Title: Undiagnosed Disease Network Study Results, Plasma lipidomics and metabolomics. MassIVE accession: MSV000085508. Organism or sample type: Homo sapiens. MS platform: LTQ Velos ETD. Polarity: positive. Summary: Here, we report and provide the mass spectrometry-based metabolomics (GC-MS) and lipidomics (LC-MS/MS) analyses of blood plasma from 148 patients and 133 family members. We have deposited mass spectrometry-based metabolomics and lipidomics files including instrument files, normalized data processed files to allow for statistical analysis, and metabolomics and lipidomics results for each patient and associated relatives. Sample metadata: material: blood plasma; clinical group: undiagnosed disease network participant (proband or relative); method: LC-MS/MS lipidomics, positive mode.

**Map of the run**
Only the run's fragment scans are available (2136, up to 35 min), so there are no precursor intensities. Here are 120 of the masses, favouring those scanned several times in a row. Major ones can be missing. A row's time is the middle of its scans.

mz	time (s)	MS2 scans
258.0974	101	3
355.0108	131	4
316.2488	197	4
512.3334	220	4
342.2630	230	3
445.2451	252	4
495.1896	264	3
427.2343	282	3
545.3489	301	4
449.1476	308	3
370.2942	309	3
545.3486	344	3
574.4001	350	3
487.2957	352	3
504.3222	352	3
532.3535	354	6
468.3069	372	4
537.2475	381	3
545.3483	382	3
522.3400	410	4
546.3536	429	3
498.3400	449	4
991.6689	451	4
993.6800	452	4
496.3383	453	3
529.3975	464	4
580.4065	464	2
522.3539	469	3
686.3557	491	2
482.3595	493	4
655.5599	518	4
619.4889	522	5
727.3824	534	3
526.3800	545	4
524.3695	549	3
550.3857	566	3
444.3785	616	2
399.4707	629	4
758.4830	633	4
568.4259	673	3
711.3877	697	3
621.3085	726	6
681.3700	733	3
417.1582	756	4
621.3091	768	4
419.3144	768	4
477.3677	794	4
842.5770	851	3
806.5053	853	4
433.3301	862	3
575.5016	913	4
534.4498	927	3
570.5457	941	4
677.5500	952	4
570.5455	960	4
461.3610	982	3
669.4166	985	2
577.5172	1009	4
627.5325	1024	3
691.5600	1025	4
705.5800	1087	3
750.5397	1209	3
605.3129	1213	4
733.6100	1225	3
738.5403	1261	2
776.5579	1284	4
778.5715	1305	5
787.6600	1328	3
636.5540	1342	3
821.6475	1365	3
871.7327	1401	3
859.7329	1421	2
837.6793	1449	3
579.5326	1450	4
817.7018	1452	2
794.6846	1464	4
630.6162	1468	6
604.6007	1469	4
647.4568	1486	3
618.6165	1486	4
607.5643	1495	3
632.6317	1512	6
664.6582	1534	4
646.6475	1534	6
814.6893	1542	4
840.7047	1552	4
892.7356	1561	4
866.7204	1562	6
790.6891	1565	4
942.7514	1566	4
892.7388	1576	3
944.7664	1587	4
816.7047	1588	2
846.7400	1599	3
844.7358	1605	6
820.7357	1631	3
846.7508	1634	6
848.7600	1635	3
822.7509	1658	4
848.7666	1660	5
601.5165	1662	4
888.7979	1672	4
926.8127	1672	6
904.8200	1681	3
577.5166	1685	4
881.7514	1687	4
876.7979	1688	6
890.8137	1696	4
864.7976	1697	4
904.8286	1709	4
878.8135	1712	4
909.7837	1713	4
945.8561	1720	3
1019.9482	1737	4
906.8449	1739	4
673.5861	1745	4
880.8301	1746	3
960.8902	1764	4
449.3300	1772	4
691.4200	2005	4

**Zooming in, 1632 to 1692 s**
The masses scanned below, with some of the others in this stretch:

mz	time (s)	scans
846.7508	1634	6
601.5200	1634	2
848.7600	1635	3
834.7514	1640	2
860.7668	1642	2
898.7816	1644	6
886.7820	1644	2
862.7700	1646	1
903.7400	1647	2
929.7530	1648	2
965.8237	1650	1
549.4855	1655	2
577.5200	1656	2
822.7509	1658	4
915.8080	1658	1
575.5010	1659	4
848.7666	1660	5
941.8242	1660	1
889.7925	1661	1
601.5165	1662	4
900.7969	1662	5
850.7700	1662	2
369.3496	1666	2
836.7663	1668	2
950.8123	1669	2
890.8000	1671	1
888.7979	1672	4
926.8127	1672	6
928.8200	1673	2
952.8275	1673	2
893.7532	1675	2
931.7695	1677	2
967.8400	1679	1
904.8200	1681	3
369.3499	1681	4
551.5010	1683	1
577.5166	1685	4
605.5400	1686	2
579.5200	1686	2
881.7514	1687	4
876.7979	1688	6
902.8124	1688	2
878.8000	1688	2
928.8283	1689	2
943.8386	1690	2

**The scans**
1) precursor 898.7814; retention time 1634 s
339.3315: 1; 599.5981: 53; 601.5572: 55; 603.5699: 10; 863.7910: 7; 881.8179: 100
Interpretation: Ion formula probably C57H104NO6+. A better scan would help confirm this.

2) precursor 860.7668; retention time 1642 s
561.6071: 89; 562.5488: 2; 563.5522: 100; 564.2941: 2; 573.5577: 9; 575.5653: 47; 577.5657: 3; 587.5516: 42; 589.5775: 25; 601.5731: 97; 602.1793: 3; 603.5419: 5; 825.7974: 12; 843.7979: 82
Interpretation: Ion formula probably C54H102NO6+.

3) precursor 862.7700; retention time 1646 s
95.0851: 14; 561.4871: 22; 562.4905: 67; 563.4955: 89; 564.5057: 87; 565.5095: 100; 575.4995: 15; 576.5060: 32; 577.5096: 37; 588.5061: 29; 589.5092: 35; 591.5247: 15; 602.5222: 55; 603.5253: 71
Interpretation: Ion formula probably C54H102NO6+. The selected precursor is its M+2 isotope peak.

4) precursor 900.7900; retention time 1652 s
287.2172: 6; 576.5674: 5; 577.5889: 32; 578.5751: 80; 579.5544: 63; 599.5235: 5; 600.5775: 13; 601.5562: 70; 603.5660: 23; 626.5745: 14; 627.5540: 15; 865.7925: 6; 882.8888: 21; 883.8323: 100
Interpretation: Ion formula probably C57H104NO6+. The selected precursor is its M+2 isotope peak.

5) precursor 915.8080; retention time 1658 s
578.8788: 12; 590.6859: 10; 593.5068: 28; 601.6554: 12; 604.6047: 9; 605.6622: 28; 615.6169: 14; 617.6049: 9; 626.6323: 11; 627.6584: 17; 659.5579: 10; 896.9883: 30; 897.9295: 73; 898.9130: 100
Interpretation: Ion formula probably C57H107N2O6+. Another ion of the same compound would help confirm this. Much of the strong signal is not assigned to this ion.

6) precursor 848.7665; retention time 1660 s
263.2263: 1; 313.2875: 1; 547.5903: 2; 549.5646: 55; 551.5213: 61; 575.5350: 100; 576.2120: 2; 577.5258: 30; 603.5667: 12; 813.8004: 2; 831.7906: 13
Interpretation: The ion is C53H102NO6+. A better scan would help confirm this.

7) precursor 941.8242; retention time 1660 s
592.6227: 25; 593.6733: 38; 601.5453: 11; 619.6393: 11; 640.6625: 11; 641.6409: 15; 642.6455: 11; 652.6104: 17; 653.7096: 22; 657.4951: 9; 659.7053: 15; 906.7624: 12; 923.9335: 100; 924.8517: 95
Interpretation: Ion formula probably C59H109N2O6+. Another ion of the same compound would help confirm this.

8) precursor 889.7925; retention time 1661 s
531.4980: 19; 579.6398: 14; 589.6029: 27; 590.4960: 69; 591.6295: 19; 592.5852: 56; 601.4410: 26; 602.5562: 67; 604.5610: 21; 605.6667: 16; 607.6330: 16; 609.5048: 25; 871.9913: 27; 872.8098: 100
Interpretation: Ion formula probably C55H105N2O6+. Another ion of the same compound would help confirm this.

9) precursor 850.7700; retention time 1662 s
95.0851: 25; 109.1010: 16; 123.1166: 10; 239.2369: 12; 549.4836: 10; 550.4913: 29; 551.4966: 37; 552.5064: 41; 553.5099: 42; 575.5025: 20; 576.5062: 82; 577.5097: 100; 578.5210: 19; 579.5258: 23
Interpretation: Ion formula probably C53H102NO6+. The selected precursor is its M+2 isotope peak.

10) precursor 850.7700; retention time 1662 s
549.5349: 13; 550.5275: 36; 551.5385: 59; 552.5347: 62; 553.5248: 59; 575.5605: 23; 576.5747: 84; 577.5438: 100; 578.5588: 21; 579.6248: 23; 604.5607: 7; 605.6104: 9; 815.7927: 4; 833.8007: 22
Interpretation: Ion formula probably C53H102NO6+. The selected precursor is its M+2 isotope peak.

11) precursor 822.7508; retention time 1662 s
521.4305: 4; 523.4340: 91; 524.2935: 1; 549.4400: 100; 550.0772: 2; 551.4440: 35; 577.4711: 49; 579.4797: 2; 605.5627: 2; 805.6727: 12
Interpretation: Ion formula probably C51H100NO6+. Much of the strong signal is not assigned to this ion.

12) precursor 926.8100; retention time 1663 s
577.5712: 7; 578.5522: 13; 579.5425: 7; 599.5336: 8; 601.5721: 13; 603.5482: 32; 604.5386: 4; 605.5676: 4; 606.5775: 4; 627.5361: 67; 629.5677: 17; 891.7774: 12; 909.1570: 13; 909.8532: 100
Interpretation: Ion formula probably C59H108NO6+. A better scan would help confirm this.

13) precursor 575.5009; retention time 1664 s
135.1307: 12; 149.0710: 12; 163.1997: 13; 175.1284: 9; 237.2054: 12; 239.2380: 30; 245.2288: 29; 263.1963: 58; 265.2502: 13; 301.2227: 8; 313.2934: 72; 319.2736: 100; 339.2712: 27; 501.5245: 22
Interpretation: The ion is C37H67O4+. A better scan would help confirm this. Much of the strong signal is not assigned to this ion.

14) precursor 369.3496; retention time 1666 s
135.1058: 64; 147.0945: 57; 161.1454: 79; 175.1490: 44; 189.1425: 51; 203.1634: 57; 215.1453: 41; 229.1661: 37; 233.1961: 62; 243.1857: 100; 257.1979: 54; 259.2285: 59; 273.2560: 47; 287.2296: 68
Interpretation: The ion is C27H45+. A better scan would help confirm this. Much of the strong signal is not assigned to this ion.

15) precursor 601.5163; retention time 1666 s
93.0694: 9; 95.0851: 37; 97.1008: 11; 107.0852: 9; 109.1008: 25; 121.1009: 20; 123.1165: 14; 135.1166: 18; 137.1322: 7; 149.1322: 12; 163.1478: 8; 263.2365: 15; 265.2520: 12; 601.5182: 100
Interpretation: Ion formula probably C39H69O4+.
Peak formulas, by exact mass:
  m/z 93.0694 C7H9+
  m/z 95.0851 C7H11+
  m/z 97.1008 C7H13+
  m/z 107.0852 C8H11+
  m/z 109.1008 C8H13+
  m/z 121.1009 C9H13+
  m/z 123.1165 C9H15+
  m/z 135.1166 C10H15+
  m/z 137.1322 C10H17+
  m/z 149.1322 C11H17+
  m/z 163.1478 C12H19+
  m/z 263.2365 C18H31O+
  m/z 265.2520 C18H33O+
  m/z 601.5182 precursor

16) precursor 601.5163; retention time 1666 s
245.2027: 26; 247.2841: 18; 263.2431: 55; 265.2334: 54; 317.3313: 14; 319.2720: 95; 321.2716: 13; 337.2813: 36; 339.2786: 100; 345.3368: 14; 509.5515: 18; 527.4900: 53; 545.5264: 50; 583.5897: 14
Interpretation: Ion formula probably C39H69O4+. A better scan would help confirm this. Much of the strong signal is not assigned to this ion.

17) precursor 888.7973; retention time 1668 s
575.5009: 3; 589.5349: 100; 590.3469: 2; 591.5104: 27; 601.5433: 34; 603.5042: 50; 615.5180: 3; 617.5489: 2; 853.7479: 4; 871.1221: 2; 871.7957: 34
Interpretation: Ion formula probably C56H106NO6+.

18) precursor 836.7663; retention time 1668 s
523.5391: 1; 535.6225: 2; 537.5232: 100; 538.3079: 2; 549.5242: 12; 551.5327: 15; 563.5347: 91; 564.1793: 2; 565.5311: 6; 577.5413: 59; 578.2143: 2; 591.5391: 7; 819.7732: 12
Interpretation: Ion formula probably C52H102NO6+.
Peak formulas, by exact mass:
  m/z 537.5232 C35H69O3+
  m/z 549.5242 C36H69O3+

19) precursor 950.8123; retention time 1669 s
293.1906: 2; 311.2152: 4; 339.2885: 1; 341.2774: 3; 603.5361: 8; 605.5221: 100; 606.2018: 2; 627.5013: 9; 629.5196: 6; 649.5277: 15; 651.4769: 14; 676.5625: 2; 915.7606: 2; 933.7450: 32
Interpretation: Ion formula probably C61H108NO6+.

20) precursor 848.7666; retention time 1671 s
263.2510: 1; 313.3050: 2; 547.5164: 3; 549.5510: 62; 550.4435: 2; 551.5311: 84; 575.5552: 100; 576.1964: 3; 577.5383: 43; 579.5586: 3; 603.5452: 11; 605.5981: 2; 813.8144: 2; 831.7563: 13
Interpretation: The ion is C53H102NO6+. A better scan would help confirm this.

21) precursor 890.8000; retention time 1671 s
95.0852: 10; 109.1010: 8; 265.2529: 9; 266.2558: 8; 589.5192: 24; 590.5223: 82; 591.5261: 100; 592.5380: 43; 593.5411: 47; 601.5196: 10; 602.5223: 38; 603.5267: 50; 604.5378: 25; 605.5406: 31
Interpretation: The ion is C56H106NO6+. The selected precursor is its M+2 isotope peak.

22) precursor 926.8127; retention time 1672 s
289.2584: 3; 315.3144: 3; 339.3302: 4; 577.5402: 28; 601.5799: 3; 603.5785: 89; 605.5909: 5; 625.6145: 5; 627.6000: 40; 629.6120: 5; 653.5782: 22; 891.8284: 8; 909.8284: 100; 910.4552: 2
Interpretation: Ion formula probably C59H108NO6+.

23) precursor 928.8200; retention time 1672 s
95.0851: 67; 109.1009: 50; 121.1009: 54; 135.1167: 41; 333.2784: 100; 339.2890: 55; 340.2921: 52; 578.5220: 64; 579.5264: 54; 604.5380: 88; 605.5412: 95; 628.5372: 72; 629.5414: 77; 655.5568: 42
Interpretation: Ion formula probably C59H108NO6+.

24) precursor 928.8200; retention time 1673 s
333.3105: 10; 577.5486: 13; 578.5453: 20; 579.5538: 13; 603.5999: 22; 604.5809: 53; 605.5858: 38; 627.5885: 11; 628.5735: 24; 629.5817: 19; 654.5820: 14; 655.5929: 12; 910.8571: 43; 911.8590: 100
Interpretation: Ion formula probably C59H108NO6+. The selected precursor is its M+2 isotope peak.

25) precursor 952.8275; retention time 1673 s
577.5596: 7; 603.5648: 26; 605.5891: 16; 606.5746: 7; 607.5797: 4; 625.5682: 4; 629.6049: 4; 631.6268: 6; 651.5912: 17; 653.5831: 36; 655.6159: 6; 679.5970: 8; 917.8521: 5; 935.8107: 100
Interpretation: Ion formula probably C61H110NO6+. A better scan would help confirm this.

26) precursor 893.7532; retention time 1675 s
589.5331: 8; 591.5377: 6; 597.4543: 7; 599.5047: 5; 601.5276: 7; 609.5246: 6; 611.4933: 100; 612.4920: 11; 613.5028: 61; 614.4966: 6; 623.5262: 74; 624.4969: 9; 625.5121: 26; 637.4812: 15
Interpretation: The ion is C56H102NaO6+. A better scan would help confirm this.

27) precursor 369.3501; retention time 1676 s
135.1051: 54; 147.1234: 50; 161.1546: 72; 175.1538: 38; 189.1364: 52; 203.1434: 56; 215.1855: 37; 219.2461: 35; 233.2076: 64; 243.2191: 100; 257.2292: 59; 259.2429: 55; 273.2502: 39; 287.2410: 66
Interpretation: The ion is C27H45+. A better scan would help confirm this. Much of the strong signal is not assigned to this ion.

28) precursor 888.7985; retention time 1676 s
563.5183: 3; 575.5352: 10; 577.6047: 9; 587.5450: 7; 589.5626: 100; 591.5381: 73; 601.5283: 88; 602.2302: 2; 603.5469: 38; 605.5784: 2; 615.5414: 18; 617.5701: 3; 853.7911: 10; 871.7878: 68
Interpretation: Ion formula probably C56H106NO6+.

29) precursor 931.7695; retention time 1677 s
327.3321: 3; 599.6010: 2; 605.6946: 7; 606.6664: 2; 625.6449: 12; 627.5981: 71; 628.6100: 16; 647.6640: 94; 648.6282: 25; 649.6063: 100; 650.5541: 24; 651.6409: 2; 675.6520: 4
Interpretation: The ion is C59H104NaO6+. A better scan would help confirm this.

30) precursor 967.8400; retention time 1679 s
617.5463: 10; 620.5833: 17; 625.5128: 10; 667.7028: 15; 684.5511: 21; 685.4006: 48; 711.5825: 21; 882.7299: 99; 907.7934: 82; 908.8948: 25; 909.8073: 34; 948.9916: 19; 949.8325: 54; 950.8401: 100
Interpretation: Ion formula probably C61H111N2O6+. Another ion of the same compound would help confirm this.

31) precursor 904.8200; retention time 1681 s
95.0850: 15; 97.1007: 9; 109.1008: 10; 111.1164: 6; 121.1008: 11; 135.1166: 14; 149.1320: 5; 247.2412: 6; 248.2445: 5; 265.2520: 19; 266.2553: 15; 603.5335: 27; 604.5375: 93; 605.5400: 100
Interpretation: Ion formula probably C57H108NO6+. The selected precursor is its M+2 isotope peak.

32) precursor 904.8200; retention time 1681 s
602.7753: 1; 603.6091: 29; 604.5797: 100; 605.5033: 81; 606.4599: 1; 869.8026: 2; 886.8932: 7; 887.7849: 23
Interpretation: Ion formula probably C57H108NO6+. The selected precursor is its M+2 isotope peak.

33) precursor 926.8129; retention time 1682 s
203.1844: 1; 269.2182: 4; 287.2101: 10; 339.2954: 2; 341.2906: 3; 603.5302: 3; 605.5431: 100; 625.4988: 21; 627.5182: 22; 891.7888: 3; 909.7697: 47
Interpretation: The ion is C59H108NO6+.

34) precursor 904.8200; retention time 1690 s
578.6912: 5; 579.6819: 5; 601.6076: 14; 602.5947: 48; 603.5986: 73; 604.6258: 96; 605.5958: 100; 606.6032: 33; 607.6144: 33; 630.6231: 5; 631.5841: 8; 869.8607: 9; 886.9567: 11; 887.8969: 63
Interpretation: The ion is C57H108NO6+. The selected precursor is its M+2 isotope peak.

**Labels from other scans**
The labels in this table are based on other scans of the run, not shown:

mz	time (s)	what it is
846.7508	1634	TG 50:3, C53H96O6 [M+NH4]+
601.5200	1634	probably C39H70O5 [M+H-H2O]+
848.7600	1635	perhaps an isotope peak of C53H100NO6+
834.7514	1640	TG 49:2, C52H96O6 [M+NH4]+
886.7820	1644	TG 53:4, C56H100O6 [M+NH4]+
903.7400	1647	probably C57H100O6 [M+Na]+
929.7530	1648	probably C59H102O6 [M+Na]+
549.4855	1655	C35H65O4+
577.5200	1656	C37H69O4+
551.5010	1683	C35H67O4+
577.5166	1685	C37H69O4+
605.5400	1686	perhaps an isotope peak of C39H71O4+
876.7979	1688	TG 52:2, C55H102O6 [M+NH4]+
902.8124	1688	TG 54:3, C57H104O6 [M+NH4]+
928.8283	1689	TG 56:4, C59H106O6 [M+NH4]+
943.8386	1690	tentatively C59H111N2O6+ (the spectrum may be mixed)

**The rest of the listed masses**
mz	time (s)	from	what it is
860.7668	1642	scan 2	tentatively C54H102NO6+
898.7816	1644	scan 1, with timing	probably [M+NH4]+ of the molecule that gives 903.7400 (C57H100O6)
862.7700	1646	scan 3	perhaps an isotope peak of C54H102NO6+
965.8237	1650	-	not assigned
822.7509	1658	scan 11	tentatively C51H100NO6+ (the spectrum may be mixed)
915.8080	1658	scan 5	tentatively C57H107N2O6+ (the spectrum may be mixed)
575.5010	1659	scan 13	probably C37H67O4+ (the spectrum may be mixed)
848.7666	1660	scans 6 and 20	probably C53H102NO6+
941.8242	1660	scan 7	tentatively C59H109N2O6+
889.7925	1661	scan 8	tentatively C55H105N2O6+
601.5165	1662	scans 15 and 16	tentatively C39H69O4+
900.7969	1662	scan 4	perhaps an isotope peak of C57H104NO6+
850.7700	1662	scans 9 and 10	perhaps an isotope peak of C53H102NO6+
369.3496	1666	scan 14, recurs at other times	probably C27H45+ (the spectrum may be mixed) (perhaps background, or a peak's tail)
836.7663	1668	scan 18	tentatively C52H102NO6+
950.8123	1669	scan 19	tentatively C61H108NO6+
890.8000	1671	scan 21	perhaps an isotope peak of C56H106NO6+
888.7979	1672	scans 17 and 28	tentatively C56H106NO6+
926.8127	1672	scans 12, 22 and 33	tentatively C59H108NO6+
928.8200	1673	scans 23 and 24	perhaps an isotope peak of C59H108NO6+
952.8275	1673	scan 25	tentatively C61H110NO6+
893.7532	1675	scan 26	probably C56H102NaO6+
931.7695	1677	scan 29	probably C59H104NaO6+
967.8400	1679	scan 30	tentatively C61H111N2O6+
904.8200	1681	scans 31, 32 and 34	perhaps an isotope peak of C57H108NO6+
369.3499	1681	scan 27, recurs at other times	probably C27H45+ (the spectrum may be mixed) (perhaps background, or a peak's tail)
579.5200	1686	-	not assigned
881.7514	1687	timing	probably [M+Na]+ of the molecule that gives 876.7979 (TG 52:2)
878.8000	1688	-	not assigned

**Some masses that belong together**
- At 1647 s, 2 masses probably come from one molecule, C57H100O6: 903.7400 [M+Na]+ and 898.7816 [M+NH4]+.
- At 1688 s, 2 masses probably come from one molecule, TG 52:2 (C55H102O6): 876.7979 [M+NH4]+ and 881.7514 [M+Na]+.